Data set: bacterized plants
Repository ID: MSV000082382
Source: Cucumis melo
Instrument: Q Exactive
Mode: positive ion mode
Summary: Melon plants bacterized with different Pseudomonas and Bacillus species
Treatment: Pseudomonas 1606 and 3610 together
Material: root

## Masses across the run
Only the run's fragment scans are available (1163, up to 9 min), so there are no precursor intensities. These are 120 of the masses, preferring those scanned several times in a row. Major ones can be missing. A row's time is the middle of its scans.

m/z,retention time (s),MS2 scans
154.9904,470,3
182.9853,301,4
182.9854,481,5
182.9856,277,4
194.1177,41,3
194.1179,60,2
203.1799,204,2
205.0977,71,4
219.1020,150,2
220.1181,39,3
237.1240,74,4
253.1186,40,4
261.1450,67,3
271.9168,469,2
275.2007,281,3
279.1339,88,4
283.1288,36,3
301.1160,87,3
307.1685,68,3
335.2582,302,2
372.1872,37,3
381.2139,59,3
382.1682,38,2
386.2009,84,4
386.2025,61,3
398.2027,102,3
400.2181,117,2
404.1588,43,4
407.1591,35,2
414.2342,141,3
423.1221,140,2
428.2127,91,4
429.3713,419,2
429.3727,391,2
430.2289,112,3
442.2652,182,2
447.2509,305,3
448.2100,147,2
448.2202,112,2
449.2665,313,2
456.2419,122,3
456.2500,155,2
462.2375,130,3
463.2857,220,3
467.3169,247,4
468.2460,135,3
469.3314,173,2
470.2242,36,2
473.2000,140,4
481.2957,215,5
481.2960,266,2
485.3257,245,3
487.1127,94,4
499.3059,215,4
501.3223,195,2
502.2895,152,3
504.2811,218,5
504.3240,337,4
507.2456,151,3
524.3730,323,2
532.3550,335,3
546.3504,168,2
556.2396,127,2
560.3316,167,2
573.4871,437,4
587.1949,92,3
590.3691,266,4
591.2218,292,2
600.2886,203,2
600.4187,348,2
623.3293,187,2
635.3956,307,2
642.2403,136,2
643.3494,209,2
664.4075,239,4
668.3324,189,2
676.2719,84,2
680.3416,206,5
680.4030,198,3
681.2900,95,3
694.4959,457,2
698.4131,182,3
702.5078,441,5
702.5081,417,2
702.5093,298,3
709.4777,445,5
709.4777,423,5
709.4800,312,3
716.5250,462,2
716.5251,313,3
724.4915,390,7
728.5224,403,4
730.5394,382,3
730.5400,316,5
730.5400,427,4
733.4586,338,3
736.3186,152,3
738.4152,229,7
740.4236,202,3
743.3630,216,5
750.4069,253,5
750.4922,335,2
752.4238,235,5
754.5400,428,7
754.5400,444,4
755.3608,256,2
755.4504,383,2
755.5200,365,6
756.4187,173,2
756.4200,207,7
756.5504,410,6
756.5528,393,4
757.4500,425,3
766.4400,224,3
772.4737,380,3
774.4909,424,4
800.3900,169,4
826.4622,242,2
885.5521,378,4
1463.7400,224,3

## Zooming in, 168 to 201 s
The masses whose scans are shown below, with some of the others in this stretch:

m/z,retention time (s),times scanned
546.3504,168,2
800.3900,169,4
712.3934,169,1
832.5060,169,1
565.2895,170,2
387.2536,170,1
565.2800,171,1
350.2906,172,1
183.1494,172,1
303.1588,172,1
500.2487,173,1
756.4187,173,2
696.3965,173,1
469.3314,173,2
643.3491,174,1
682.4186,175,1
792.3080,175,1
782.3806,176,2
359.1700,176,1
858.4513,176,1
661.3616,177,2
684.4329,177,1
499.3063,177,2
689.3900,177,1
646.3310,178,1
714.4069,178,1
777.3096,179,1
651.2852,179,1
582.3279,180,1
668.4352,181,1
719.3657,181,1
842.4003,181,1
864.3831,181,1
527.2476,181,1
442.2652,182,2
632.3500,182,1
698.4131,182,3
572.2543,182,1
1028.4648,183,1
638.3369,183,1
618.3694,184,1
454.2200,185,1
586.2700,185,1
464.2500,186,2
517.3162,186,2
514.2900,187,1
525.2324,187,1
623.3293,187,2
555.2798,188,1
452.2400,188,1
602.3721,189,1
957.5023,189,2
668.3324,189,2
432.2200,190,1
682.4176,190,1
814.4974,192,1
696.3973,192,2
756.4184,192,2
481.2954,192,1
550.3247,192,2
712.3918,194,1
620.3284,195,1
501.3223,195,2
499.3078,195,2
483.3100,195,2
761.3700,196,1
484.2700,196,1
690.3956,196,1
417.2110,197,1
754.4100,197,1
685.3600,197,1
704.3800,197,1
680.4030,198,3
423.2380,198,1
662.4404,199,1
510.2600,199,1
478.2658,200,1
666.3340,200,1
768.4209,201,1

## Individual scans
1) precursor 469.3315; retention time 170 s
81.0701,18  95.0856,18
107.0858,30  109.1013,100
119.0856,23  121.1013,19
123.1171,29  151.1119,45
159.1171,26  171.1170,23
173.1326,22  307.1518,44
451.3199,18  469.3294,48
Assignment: Composition C30H45O4+; not identified further. Estimated probability 1.00. Class: Prenol lipids.
Assigned peaks:
- m/z 469.3294 C30H45O4+ (precursor)
- m/z 451.3199 C30H43O3+ loss of H2O
- m/z 173.1326 C13H17+
- m/z 171.1170 C13H15+
- m/z 159.1171 C12H15+
- m/z 151.1119 C10H15O+
- m/z 123.1171 C9H15+
- m/z 121.1013 C9H13+
- m/z 119.0856 C9H11+
- m/z 109.1013 C8H13+
- m/z 107.0858 C8H11+
- m/z 95.0856 C7H11+
- m/z 81.0701 C6H9+

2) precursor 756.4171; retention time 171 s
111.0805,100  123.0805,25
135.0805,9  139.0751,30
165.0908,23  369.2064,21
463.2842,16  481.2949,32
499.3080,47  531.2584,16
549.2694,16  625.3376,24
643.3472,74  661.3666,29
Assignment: Composition C38H62NO14+; not identified further. Estimated probability 0.99. Class: Steroids and steroid derivatives.
Assigned peaks:
- m/z 661.3666 C32H55NO13+•
- m/z 643.3472 C36H51O10+
- m/z 625.3376 C36H49O9+
- m/z 549.2694 C29H41O10+
- m/z 499.3080 C30H43O6+
- m/z 369.2064 C23H29O4+
- m/z 165.0908 C10H13O2+
- m/z 139.0751 C8H11O2+
- m/z 135.0805 C9H11O+
- m/z 123.0805 C8H11O+
- m/z 111.0805 C7H11O+

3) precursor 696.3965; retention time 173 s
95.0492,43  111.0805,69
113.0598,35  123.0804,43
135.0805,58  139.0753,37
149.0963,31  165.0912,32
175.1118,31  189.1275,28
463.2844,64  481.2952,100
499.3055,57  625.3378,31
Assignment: Ion C36H58NO12+, likely [M+NH4]+ of C36H54O12; structure open. Estimated probability 0.99. Class: Steroids and steroid derivatives.
Assigned peaks:
- m/z 625.3378 C36H49O9+
- m/z 499.3055 C30H43O6+
- m/z 189.1275 C13H17O+
- m/z 175.1118 C12H15O+
- m/z 165.0912 C10H13O2+
- m/z 149.0963 C10H13O+
- m/z 139.0753 C8H11O2+
- m/z 135.0805 C9H11O+
- m/z 123.0804 C8H11O+
- m/z 113.0598 C6H9O2+
- m/z 111.0805 C7H11O+
- m/z 95.0492 C6H7O+
Candidates for C36H54O12 [M+NH4]+, with the chance of each:
- 0.12 arvenin III, CC(C)(O)C=CC(=O)C(C)(O)C1C(O)CC2(C)C3CC=C4C(CC(OC5OC(CO)C(O)C(O)C5O)C(=O)C4(C)C)C3(C)C(=O)CC12C
- 0.88 something else

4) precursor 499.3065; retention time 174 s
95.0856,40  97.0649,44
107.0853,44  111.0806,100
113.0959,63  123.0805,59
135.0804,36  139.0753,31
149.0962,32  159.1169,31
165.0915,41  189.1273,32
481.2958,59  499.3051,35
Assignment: Composition C30H43O6+; not identified further. Estimated probability 1.00. Class: Steroids and steroid derivatives.
Assigned peaks:
- m/z 499.3051 C30H43O6+ (precursor)
- m/z 481.2958 C30H41O5+ loss of H2O
- m/z 189.1273 C13H17O+
- m/z 165.0915 C10H13O2+
- m/z 159.1169 C12H15+
- m/z 149.0962 C10H13O+
- m/z 139.0753 C8H11O2+
- m/z 135.0804 C9H11O+
- m/z 123.0805 C8H11O+
- m/z 113.0959 C7H13O+
- m/z 111.0806 C7H11O+
- m/z 107.0853 C8H11+
- m/z 97.0649 C6H9O+
- m/z 95.0856 C7H11+

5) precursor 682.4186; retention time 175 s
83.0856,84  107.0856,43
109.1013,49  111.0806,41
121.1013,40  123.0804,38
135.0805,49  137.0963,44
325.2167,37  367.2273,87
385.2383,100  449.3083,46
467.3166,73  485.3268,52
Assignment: Ion C36H60NO11+, likely [M+NH4]+ of C36H56O11; structure open. This scan alone may not settle the call. Estimated probability 0.89.
Assigned peaks:
- m/z 485.3268 C30H45O5+
- m/z 385.2383 C24H33O4+
- m/z 367.2273 C24H31O3+
- m/z 325.2167 C22H29O2+
- m/z 137.0963 C9H13O+
- m/z 135.0805 C9H11O+
- m/z 123.0804 C8H11O+
- m/z 121.1013 C9H13+
- m/z 111.0806 C7H11O+
- m/z 109.1013 C8H13+
- m/z 107.0856 C8H11+
- m/z 83.0856 C6H11+

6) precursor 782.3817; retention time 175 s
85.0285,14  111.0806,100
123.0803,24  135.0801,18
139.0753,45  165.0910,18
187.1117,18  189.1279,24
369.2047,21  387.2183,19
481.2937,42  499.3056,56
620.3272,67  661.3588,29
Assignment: Tentative composition C39H60NO13S+. This scan alone may not settle the call. Estimated probability 0.67.
Assigned peaks:
- m/z 661.3588 C36H53O11+
- m/z 499.3056 C30H43O6+
- m/z 481.2937 C30H41O5+
- m/z 369.2047 C23H29O4+
- m/z 189.1279 C13H17O+
- m/z 187.1117 C13H15O+
- m/z 165.0910 C10H13O2+
- m/z 139.0753 C8H11O2+
- m/z 135.0801 C9H11O+
- m/z 123.0803 C8H11O+
- m/z 111.0806 C7H11O+
- m/z 85.0285 C4H5O2+

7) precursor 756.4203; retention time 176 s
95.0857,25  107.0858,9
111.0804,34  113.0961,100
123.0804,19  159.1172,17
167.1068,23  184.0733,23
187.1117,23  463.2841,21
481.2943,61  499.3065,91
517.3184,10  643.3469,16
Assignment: Ion C38H62NO14+, likely [M+NH4]+ of C38H58O14; structure open. Estimated probability 0.96. Class: Steroids and steroid derivatives.
Assigned peaks:
- m/z 643.3469 C36H51O10+
- m/z 517.3184 C30H45O7+
- m/z 499.3065 C30H43O6+
- m/z 187.1117 C13H15O+
- m/z 167.1068 C10H15O2+
- m/z 159.1172 C12H15+
- m/z 123.0804 C8H11O+
- m/z 113.0961 C7H13O+
- m/z 111.0804 C7H11O+
- m/z 107.0858 C8H11+
- m/z 95.0857 C7H11+
Candidates for C38H58O14 [M+NH4]+, with the chance of each:
- 0.12 CC(=O)OC(C)(C)CCC(=O)C(C)(O)C1C(O)CC2(C)C3C(O)C=C4C(CC(OC5OC(CO)C(O)C(O)C5O)C(=O)C4(C)C)C3(C)C(=O)CC12C (in silico)
- 0.88 something else

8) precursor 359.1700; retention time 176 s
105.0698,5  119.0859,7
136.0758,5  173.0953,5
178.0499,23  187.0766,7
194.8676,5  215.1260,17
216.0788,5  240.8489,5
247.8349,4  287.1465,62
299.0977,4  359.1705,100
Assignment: Tentative composition C17H27O8+. Another ion of the same compound would help confirm this.

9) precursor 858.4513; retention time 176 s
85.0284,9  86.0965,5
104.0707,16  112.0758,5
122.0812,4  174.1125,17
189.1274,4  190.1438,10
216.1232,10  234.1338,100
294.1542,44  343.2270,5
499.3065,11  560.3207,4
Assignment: Composition C42H68NO17+; not identified further. Estimated probability 0.92. Class: Steroids and steroid derivatives.
Assigned peaks:
- m/z 560.3207 C31H46NO8+
- m/z 499.3065 C30H43O6+
- m/z 343.2270 C22H31O3+
- m/z 294.1542 C12H24NO7+
- m/z 234.1338 C10H20NO5+
- m/z 216.1232 C10H18NO4+
- m/z 190.1438 C9H20NO3+
- m/z 189.1274 C13H17O+
- m/z 174.1125 C8H16NO3+
- m/z 122.0812 C4H12NO3+
- m/z 112.0758 C6H10NO+
- m/z 104.0707 C4H10NO2+
- m/z 86.0965 C5H12N+
- m/z 85.0284 C4H5O2+

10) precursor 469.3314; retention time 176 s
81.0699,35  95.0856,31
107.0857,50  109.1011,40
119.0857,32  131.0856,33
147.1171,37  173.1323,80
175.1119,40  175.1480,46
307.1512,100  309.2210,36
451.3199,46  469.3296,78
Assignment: Composition C30H45O4+; not identified further. Estimated probability 1.00.
Assigned peaks:
- m/z 469.3296 C30H45O4+ (precursor)
- m/z 451.3199 C30H43O3+ loss of H2O
- m/z 309.2210 C22H29O+
- m/z 175.1480 C13H19+
- m/z 175.1119 C12H15O+
- m/z 173.1323 C13H17+
- m/z 147.1171 C11H15+
- m/z 131.0856 C10H11+
- m/z 119.0857 C9H11+
- m/z 109.1011 C8H13+
- m/z 107.0857 C8H11+
- m/z 95.0856 C7H11+
- m/z 81.0699 C6H9+

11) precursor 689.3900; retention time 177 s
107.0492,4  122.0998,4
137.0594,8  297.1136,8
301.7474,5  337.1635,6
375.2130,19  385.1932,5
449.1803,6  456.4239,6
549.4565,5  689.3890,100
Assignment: Tentative composition C36H58NaO11+. Another ion of the same compound would help confirm this. Estimated probability 0.61.
Assigned peaks:
- m/z 689.3890 C36H58NaO11+ (precursor)
- m/z 297.1136 C18H17O4+
- m/z 137.0594 C8H9O2+
- m/z 107.0492 C7H7O+

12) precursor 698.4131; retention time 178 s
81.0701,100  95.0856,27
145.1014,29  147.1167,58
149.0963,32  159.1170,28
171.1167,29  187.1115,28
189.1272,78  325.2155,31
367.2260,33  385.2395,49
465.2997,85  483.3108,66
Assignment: Ion C36H60NO12+, likely [M+NH4]+ of C36H56O12; structure open. Estimated probability 0.99. Class: Steroids and steroid derivatives.
Assigned peaks:
- m/z 385.2395 C24H33O4+
- m/z 367.2260 C24H31O3+
- m/z 325.2155 C22H29O2+
- m/z 189.1272 C13H17O+
- m/z 187.1115 C13H15O+
- m/z 171.1167 C13H15+
- m/z 159.1170 C12H15+
- m/z 149.0963 C10H13O+
- m/z 147.1167 C11H15+
- m/z 145.1014 C11H13+
- m/z 95.0856 C7H11+
- m/z 81.0701 C6H9+
Candidates for C36H56O12 [M+NH4]+, with the chance of each:
- 0.07 CC(=CC1CC(C)(O)C2C(CC3(C)C4C(O)C=C5C(CC(OC6OC(CO)C(O)C(O)C6O)C(O)C5(C)C)C4(C)C(=O)CC23C)O1)CO
- 0.06 CC(C)(O)C=CC(O)C(C)(O)C1C(O)CC2(C)C3CC=C4C(CC(OC5OC(CO)C(O)C(O)C5O)C(=O)C4(C)C)C3(C)C(=O)CC12C (in silico)
- 0.87 something else

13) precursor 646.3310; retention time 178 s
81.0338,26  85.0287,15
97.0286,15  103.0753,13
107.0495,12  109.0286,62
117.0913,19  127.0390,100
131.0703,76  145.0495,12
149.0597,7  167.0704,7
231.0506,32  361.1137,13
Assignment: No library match. No confident formula. Low-mass fragments fit 117.0913 C6H13O2+, 109.0286 C6H5O2+, 107.0495 C7H7O+, 97.0286 C5H5O2+, 85.0287 C4H5O2+, 81.0338 C5H5O+.

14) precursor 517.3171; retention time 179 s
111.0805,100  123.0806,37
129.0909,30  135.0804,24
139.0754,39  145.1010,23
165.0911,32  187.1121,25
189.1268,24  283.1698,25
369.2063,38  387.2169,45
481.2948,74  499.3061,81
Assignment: Level 3: C30H44O7 | [M+H]+ | Cucurbitacin D or isomer | C12=CCC3C(C)(C(=O)CC4(C)C(C(C)(O)C(=O)C=CC(C)(C)O)C(O)CC34C)C1CC(O)C(=O)C2(C)C. Belongs to Steroids and steroid derivatives.
Assigned peaks:
- m/z 499.3061 C30H43O6+ loss of H2O
- m/z 481.2948 C30H41O5+ loss of 2 H2O
- m/z 387.2169 C23H31O5+
- m/z 369.2063 C23H29O4+
- m/z 189.1268 C13H17O+
- m/z 187.1121 C13H15O+
- m/z 165.0911 C10H13O2+
- m/z 145.1010 C11H13+
- m/z 139.0754 C8H11O2+
- m/z 135.0804 C9H11O+
- m/z 123.0806 C8H11O+
- m/z 111.0805 C7H11O+

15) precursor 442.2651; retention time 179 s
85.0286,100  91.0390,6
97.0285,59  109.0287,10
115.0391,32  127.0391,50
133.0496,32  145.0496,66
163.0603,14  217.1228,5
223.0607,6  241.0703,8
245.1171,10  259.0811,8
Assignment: Putatively 2-octoxy-6-[[(2S,3R,4S,5R)-3,4,5-trihydroxyoxan-2-yl]oxymethyl]oxane-3,4,5-triol (C19H36O10, [M+NH4]+): CCCCCCCCOC1OC(COC2OCC(O)C(O)C2O)C(O)C(O)C1O No standard was run, so an isomer is possible. Class: Lipids and lipid-like molecules / Fatty Acyls.
Assigned peaks:
- m/z 241.0703 C11H13O6+
- m/z 223.0607 C11H11O5+
- m/z 163.0603 C6H11O5+
- m/z 145.0496 C6H9O4+
- m/z 133.0496 C5H9O4+
- m/z 127.0391 C6H7O3+
- m/z 115.0391 C5H7O3+
- m/z 109.0287 C6H5O2+
- m/z 97.0285 C5H5O2+
- m/z 91.0390 C3H7O3+
- m/z 85.0286 C4H5O2+

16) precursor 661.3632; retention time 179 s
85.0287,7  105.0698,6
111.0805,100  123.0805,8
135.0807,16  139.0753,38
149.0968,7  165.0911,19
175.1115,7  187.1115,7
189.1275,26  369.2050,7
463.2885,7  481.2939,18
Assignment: Appears at about the same time as scan 3, and together they fit one molecule, C36H54O12, as [M+NH4]+ there and [M+H-H2O]+ here. The ion is then C36H53O11+.
Assigned peaks:
- m/z 481.2939 C30H41O5+
- m/z 463.2885 C23H43O9+
- m/z 369.2050 C23H29O4+
- m/z 189.1275 C13H17O+
- m/z 187.1115 C13H15O+
- m/z 175.1115 C12H15O+
- m/z 165.0911 C10H13O2+
- m/z 149.0968 C10H13O+
- m/z 139.0753 C8H11O2+
- m/z 135.0807 C9H11O+
- m/z 123.0805 C8H11O+
- m/z 111.0805 C7H11O+
- m/z 105.0698 C8H9+
- m/z 85.0287 C4H5O2+

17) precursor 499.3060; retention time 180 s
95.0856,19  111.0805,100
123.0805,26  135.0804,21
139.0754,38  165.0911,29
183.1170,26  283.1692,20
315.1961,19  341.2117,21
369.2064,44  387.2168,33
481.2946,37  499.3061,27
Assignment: Composition C30H43O6+; not identified further. Estimated probability 1.00. Class: Steroids and steroid derivatives.
Assigned peaks:
- m/z 499.3061 C30H43O6+ (precursor)
- m/z 481.2946 C30H41O5+ loss of H2O
- m/z 387.2168 C23H31O5+
- m/z 369.2064 C23H29O4+
- m/z 341.2117 C22H29O3+
- m/z 315.1961 C20H27O3+
- m/z 283.1692 C19H23O2+
- m/z 183.1170 C14H15+
- m/z 165.0911 C10H13O2+
- m/z 139.0754 C8H11O2+
- m/z 135.0804 C9H11O+
- m/z 123.0805 C8H11O+
- m/z 111.0805 C7H11O+
- m/z 95.0856 C7H11+

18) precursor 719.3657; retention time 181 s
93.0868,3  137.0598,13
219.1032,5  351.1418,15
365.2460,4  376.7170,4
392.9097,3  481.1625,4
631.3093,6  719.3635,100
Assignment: Tentative composition C36H56NaO13+. This scan alone may not settle the call. Estimated probability 0.66.
Assigned peaks:
- m/z 719.3635 C36H56NaO13+ (precursor)
- m/z 351.1418 C16H24NaO7+
- m/z 137.0598 C8H9O2+
Candidates for C36H56O13 [M+Na]+, with the chance of each:
- 0.24 CC1(C)C(=O)C(OC2OC(CO)C(O)C(O)C2O)CC2C1=CCC1C2(C)C(=O)CC2(C)C(C(C)(O)C(=O)CC(O)C(C)(C)O)C(O)CC12C
- 0.76 something else

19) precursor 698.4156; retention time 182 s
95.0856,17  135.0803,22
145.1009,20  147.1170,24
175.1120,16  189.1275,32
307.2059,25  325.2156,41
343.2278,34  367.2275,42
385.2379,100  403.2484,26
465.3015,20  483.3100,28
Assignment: Ion C36H60NO12+, likely [M+NH4]+ of C36H56O12; structure open. Estimated probability 0.99. Class: Steroids and steroid derivatives.
Assigned peaks:
- m/z 403.2484 C24H35O5+
- m/z 385.2379 C24H33O4+
- m/z 367.2275 C24H31O3+
- m/z 343.2278 C22H31O3+
- m/z 325.2156 C22H29O2+
- m/z 307.2059 C22H27O+
- m/z 189.1275 C13H17O+
- m/z 175.1120 C12H15O+
- m/z 147.1170 C11H15+
- m/z 145.1009 C11H13+
- m/z 135.0803 C9H11O+
- m/z 95.0856 C7H11+
Candidates for C36H56O12 [M+NH4]+, with the chance of each:
- 0.11 CC(C)(O)C=CC(O)C(C)(O)C1C(O)CC2(C)C3CC=C4C(CC(OC5OC(CO)C(O)C(O)C5O)C(=O)C4(C)C)C3(C)C(=O)CC12C (in silico)
- 0.06 CC1(C)C(=O)C(OC2OC(CO)C(O)C(O)C2O)CC2C1=CCC1C2(C)C(=O)CC2(C)C(C3(C)OC(C(C)(C)O)CC3O)C(O)CC12C
- 0.04 CC(=CC1CC(C)(O)C2C(CC3(C)C4C(O)C=C5C(CC(OC6OC(CO)C(O)C(O)C6O)C(O)C5(C)C)C4(C)C(=O)CC23C)O1)CO
- 0.79 something else

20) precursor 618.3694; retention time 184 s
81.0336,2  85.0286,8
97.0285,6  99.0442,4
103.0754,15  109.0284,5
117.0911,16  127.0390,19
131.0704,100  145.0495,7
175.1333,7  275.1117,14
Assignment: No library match. Candidate ion formulas, none certain: C27H56NO14+, score 0.69; C31H56NO9S+, score 0.21. The first would be C27H52O14 as [M+NH4]+. Assuming C27H56NO14+: fragment formulas: 275.1117 C12H19O7+, 175.1333 C9H19O3+, 145.0495 C6H9O4+, 131.0704 C6H11O3+, 127.0390 C6H7O3+, 117.0911 C6H13O2+, 109.0284 C6H5O2+, 103.0754 C5H11O2+, 99.0442 C5H7O2+, 97.0285 C5H5O2+, 85.0286 C4H5O2+.

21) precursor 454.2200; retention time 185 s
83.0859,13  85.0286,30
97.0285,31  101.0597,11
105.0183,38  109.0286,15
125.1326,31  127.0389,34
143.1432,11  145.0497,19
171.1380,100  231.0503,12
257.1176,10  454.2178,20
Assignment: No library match. Candidate ion formulas, none certain: C19H37NO9P+, score 0.17; C21H32N3O8+, score 0.09. Low-mass fragments fit 143.1432 C9H19O+, 125.1326 C9H17+, 109.0286 C6H5O2+, 105.0183 C3H5O4+, 97.0285 C5H5O2+, 85.0286 C4H5O2+, 83.0859 C6H11+.

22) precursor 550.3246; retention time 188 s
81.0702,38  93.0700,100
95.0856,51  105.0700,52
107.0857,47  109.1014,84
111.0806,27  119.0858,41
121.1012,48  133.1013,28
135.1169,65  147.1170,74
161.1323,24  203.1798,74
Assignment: Ion C26H48NO11+, likely [M+NH4]+ of C26H44O11; structure open. Estimated probability 0.98. Class: Prenol lipids.
Assigned peaks:
- m/z 203.1798 C15H23+
- m/z 161.1323 C12H17+
- m/z 147.1170 C11H15+
- m/z 135.1169 C10H15+
- m/z 133.1013 C10H13+
- m/z 121.1012 C9H13+
- m/z 119.0858 C9H11+
- m/z 111.0806 C7H11O+
- m/z 109.1014 C8H13+
- m/z 107.0857 C8H11+
- m/z 105.0700 C8H9+
- m/z 95.0856 C7H11+
- m/z 93.0700 C7H9+
- m/z 81.0702 C6H9+

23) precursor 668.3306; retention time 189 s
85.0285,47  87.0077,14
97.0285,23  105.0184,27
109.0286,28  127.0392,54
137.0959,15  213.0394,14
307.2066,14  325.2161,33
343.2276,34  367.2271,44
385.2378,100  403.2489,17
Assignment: Tentative composition C33H50NO13+. Estimated probability 0.59.
Assigned peaks:
- m/z 403.2489 C24H35O5+
- m/z 385.2378 C24H33O4+
- m/z 367.2271 C24H31O3+
- m/z 343.2276 C22H31O3+
- m/z 325.2161 C22H29O2+
- m/z 307.2066 C22H27O+
- m/z 213.0394 C9H9O6+
- m/z 137.0959 C9H13O+
- m/z 127.0392 C6H7O3+
- m/z 109.0286 C6H5O2+
- m/z 105.0184 C3H5O4+
- m/z 97.0285 C5H5O2+
- m/z 87.0077 C3H3O3+
- m/z 85.0285 C4H5O2+

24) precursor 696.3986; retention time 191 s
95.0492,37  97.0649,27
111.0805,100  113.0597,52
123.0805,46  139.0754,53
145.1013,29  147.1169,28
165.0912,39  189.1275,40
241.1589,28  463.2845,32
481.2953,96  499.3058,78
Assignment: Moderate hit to arvenin III, C12(C)CC(O)C(C(C)(O)C(=O)C=CC(C)(C)O)C1(C)CC(=O)C1(C)C3CC(OC4OC(CO)C(O)C(O)C4O)C(=O)C(C)(C)C3=CCC12; C36H54O12 as [M+NH4]+. The formula is firmer than the structure. (Steroids and steroid derivatives).
Assigned peaks:
- m/z 499.3058 C30H43O6+
- m/z 241.1589 C17H21O+
- m/z 189.1275 C13H17O+
- m/z 147.1169 C11H15+
- m/z 145.1013 C11H13+
- m/z 139.0754 C8H11O2+
- m/z 123.0805 C8H11O+
- m/z 113.0597 C6H9O2+
- m/z 111.0805 C7H11O+
- m/z 97.0649 C6H9O+
- m/z 95.0492 C6H7O+

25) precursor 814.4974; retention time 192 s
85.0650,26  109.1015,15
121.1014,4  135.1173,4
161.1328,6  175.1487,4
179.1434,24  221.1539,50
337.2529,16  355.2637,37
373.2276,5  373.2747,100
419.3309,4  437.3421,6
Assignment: Ion C42H72NO14+, likely [M+NH4]+ of C42H68O14; structure open. This scan alone may not settle the call. Estimated probability 0.78.
Assigned peaks:
- m/z 437.3421 C30H45O2+
- m/z 419.3309 C30H43O+
- m/z 373.2747 C24H37O3+
- m/z 355.2637 C24H35O2+
- m/z 337.2529 C24H33O+
- m/z 221.1539 C14H21O2+
- m/z 179.1434 C12H19O+
- m/z 175.1487 C13H19+
- m/z 161.1328 C12H17+
- m/z 121.1014 C9H13+
- m/z 109.1015 C8H13+
- m/z 85.0650 C5H9O+

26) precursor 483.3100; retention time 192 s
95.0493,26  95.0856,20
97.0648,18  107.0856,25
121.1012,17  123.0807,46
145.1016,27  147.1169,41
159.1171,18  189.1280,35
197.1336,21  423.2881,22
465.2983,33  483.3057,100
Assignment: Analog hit: Cucurbitacin D | CC(C)(O)C=CC(=O)C(C)(O)C1C(O)CC2(C)C3CC=C4C(CC(O)C(=O)C4(C)C)C3(C)C(=O)CC12C | [M+H-2H2O]+ | delta +2.0157 | +H2. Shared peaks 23, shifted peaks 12. Ion formula C30H43O5+. The scaffold is a hypothesis.
Assigned peaks:
- m/z 483.3057 C30H43O5+ (precursor)
- m/z 465.2983 C30H41O4+ loss of H2O
- m/z 423.2881 C28H39O3+ loss of C2H4O2
- m/z 197.1336 C15H17+
- m/z 189.1280 C13H17O+
- m/z 159.1171 C12H15+
- m/z 147.1169 C11H15+
- m/z 145.1016 C11H13+
- m/z 123.0807 C8H11O+
- m/z 121.1012 C9H13+
- m/z 107.0856 C8H11+
- m/z 97.0648 C6H9O+
- m/z 95.0856 C7H11+
- m/z 95.0493 C6H7O+

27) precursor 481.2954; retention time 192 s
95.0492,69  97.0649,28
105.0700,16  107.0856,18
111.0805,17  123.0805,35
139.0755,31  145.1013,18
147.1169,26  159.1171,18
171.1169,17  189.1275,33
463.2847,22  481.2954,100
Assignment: Composition C30H41O5+; not identified further. Estimated probability 1.00. Class: Steroids and steroid derivatives. May be an in-source fragment.
Assigned peaks:
- m/z 481.2954 C30H41O5+ (precursor)
- m/z 463.2847 C30H39O4+ loss of H2O
- m/z 189.1275 C13H17O+
- m/z 171.1169 C13H15+
- m/z 159.1171 C12H15+
- m/z 147.1169 C11H15+
- m/z 145.1013 C11H13+
- m/z 139.0755 C8H11O2+
- m/z 123.0805 C8H11O+
- m/z 111.0805 C7H11O+
- m/z 107.0856 C8H11+
- m/z 105.0700 C8H9+
- m/z 97.0649 C6H9O+
- m/z 95.0492 C6H7O+

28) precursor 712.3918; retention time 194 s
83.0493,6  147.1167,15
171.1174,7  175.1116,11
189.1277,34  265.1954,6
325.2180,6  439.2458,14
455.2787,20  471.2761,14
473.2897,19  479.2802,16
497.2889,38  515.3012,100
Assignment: Ion C36H58NO13+, likely [M+NH4]+ of C36H54O13; structure open. Estimated probability 0.79.
Assigned peaks:
- m/z 515.3012 C30H43O7+
- m/z 473.2897 C28H41O6+
- m/z 471.2761 C28H39O6+
- m/z 455.2787 C28H39O5+
- m/z 325.2180 C22H29O2+
- m/z 265.1954 C20H25+
- m/z 189.1277 C13H17O+
- m/z 175.1116 C12H15O+
- m/z 171.1174 C13H15+
- m/z 147.1167 C11H15+
- m/z 83.0493 C5H7O+

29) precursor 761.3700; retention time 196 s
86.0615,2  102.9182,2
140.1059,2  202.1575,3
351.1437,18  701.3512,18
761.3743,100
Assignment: Tentative composition C38H58NaO14+. This scan alone may not settle the call. Estimated probability 0.71.
Assigned peaks:
- m/z 761.3743 C38H58NaO14+ (precursor)
- m/z 701.3512 C36H54NaO12+ loss of C2H4O2
- m/z 351.1437 C18H23O7+

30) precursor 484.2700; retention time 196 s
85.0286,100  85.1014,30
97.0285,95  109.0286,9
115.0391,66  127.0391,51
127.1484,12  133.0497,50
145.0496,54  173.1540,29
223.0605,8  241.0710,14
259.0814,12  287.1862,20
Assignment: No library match. Candidate ion formulas, none certain: C28H38NO6+, score 0.83. Assuming C28H38NO6+: assigned ions: 287.1862 C15H27O5+, 241.0710 C11H13O6+, 223.0605 C11H11O5+, 173.1540 C10H21O2+, 145.0496 C6H9O4+, 133.0497 C5H9O4+, 127.1484 C9H19+, 127.0391 C6H7O3+, 115.0391 C5H7O3+, 109.0286 C6H5O2+, 97.0285 C5H5O2+, 85.1014 C6H13+, 85.0286 C4H5O2+.

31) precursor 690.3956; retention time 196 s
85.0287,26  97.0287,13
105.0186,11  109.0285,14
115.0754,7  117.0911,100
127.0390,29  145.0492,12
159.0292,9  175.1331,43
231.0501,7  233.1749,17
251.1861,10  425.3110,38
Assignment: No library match. No confident formula. Low-mass fragments fit 117.0911 C6H13O2+, 109.0285 C6H5O2+, 105.0186 C3H5O4+, 97.0287 C5H5O2+, 85.0287 C4H5O2+.

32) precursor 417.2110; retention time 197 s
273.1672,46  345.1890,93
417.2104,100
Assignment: Ion C18H34NaO9+, likely [M+Na]+ of C18H34O9; structure open. Estimated probability 0.87. Class: Carboxylic acids and derivatives. This scan alone may not settle the call.
Assigned peaks:
- m/z 417.2104 C18H34NaO9+ (precursor)
- m/z 345.1890 C15H30NaO7+ loss of C3H4O2
- m/z 273.1672 C12H26NaO5+
Candidates for C18H34O9 [M+Na]+, with the chance of each:
- 0.12 O=C(O)CCOCCCOCCCOCCCOCCCOCCC(=O)O (in silico)
- 0.06 C=CCOCCOCCOCCOCCOCCOCCOCCC(=O)O
- 0.82 something else

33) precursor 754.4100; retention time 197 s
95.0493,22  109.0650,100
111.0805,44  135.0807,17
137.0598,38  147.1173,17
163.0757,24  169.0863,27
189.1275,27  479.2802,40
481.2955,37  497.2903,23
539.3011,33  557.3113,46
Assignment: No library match. Candidate ion formulas, none certain: C49H56NO6+, score 0.17. Low-mass fragments fit 147.1173 C11H15+, 135.0807 C9H11O+, 109.0650 C7H9O+, 95.0493 C6H7O+.

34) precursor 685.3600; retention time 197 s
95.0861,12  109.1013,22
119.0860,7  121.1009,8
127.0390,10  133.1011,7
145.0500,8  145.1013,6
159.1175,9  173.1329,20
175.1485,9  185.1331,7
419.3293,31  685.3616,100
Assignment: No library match. Candidate ion formulas, none certain: C38H53O11+, score 0.72. The first would be C38H52O11 as [M+H]+. Assuming C38H53O11+: peaks explained: 419.3293 C30H43O+, 185.1331 C14H17+, 175.1485 C13H19+, 173.1329 C13H17+, 159.1175 C12H15+, 145.1013 C11H13+, 145.0500 C6H9O4+, 133.1011 C10H13+, 127.0390 C6H7O3+, 121.1009 C9H13+, 119.0860 C9H11+, 109.1013 C8H13+, 95.0861 C7H11+.

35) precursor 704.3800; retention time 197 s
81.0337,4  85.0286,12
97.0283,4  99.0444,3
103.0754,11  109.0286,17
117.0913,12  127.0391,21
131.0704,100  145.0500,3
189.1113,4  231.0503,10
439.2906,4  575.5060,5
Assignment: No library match. Candidate ion formulas, none certain: C41H54NO9+, score 0.31. Low-mass fragments fit 131.0704 C6H11O3+, 127.0391 C6H7O3+, 117.0913 C6H13O2+, 109.0286 C6H5O2+, 103.0754 C5H11O2+, 85.0286 C4H5O2+.

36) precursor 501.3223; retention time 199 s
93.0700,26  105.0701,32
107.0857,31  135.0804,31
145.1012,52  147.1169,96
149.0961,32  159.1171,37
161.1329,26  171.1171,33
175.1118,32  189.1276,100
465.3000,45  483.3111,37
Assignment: Composition C30H45O6+; not identified further. Estimated probability 1.00.
Assigned peaks:
- m/z 483.3111 C30H43O5+ loss of H2O
- m/z 465.3000 C30H41O4+ loss of 2 H2O
- m/z 189.1276 C13H17O+
- m/z 175.1118 C12H15O+
- m/z 171.1171 C13H15+
- m/z 161.1329 C12H17+
- m/z 159.1171 C12H15+
- m/z 149.0961 C10H13O+
- m/z 147.1169 C11H15+
- m/z 145.1012 C11H13+
- m/z 135.0804 C9H11O+
- m/z 107.0857 C8H11+
- m/z 105.0701 C8H9+
- m/z 93.0700 C7H9+

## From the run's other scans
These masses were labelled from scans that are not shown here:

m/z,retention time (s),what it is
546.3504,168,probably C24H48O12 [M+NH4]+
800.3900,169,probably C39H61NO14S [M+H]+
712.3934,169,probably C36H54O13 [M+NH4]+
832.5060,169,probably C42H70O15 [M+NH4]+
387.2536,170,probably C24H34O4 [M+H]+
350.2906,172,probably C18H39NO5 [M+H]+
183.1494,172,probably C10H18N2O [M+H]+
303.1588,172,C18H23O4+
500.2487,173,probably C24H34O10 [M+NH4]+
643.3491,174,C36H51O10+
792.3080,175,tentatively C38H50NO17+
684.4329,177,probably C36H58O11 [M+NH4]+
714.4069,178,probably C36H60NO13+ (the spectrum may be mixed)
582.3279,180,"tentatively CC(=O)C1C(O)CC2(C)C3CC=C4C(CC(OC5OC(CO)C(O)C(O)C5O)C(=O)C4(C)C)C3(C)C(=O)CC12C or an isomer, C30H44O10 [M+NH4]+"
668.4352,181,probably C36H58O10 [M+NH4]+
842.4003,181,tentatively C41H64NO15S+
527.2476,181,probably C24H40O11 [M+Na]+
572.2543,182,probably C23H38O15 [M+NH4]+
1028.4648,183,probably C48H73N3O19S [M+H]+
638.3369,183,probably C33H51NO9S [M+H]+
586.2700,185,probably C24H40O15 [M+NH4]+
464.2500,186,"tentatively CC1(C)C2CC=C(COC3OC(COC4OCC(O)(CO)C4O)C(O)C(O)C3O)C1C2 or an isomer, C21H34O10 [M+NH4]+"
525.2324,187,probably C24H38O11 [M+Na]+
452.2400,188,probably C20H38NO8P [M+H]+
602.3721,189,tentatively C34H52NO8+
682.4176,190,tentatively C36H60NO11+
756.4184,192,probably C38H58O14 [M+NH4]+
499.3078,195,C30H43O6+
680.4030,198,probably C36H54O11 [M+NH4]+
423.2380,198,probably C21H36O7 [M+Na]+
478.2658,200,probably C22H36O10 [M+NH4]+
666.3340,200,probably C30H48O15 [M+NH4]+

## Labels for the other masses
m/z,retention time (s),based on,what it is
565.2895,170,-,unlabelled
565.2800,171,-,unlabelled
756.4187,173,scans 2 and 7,probably C38H58O14 [M+NH4]+
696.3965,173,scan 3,probably C36H54O12 [M+NH4]+
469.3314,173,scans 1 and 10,C30H45O4+
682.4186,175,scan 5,probably C36H56O11 [M+NH4]+
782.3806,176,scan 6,tentatively C39H60NO13S+
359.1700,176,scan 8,tentatively C17H27O8+
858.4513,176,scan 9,C42H68NO17+
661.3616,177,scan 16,C36H53O11+
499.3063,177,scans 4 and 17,C30H43O6+
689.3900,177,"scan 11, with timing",probably [M+Na]+ of the molecule that gives 684.4329 (C36H58O11)
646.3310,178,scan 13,unlabelled
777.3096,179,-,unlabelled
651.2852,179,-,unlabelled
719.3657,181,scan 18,tentatively C36H56NaO13+
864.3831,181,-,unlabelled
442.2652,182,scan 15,"putatively 2-octoxy-6-[[(2S,3R,4S,5R)-3,4,5-trihydroxyoxan-2-yl]oxymethyl]oxane-3,4,5-triol or an isomer, C19H36O10 [M+NH4]+"
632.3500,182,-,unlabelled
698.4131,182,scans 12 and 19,probably C36H56O12 [M+NH4]+
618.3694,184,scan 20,unlabelled
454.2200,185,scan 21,unlabelled
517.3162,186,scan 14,"tentatively Cucurbitacin D or an isomer, C30H44O7 [M+H]+"
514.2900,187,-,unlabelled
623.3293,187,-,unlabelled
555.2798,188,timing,probably [M+Na]+ of the molecule that gives 550.3247 (C26H44O11)
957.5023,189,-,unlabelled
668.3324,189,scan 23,tentatively C33H50NO13+
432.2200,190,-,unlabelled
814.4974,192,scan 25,probably C42H68O14 [M+NH4]+
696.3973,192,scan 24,"tentatively arvenin III or an isomer, C36H54O12 [M+NH4]+"
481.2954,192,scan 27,C30H41O5+
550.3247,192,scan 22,probably C26H44O11 [M+NH4]+
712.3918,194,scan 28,probably C36H54O13 [M+NH4]+
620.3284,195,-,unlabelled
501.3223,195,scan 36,C30H45O6+
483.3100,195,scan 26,C30H43O5+
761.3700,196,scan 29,tentatively C38H58NaO14+
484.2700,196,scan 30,unlabelled
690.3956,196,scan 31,unlabelled
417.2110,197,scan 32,probably C18H34O9 [M+Na]+
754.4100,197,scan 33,unlabelled
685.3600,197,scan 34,unlabelled
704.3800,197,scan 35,unlabelled
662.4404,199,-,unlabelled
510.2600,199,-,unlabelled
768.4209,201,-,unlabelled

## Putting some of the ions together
- At 177 s, 2 masses probably come from one molecule, C36H58O11: 684.4329 [M+NH4]+ and 689.3900 [M+Na]+.
- At 192 s, 2 masses probably come from one molecule, C26H44O11: 550.3247 [M+NH4]+ and 555.2798 [M+Na]+.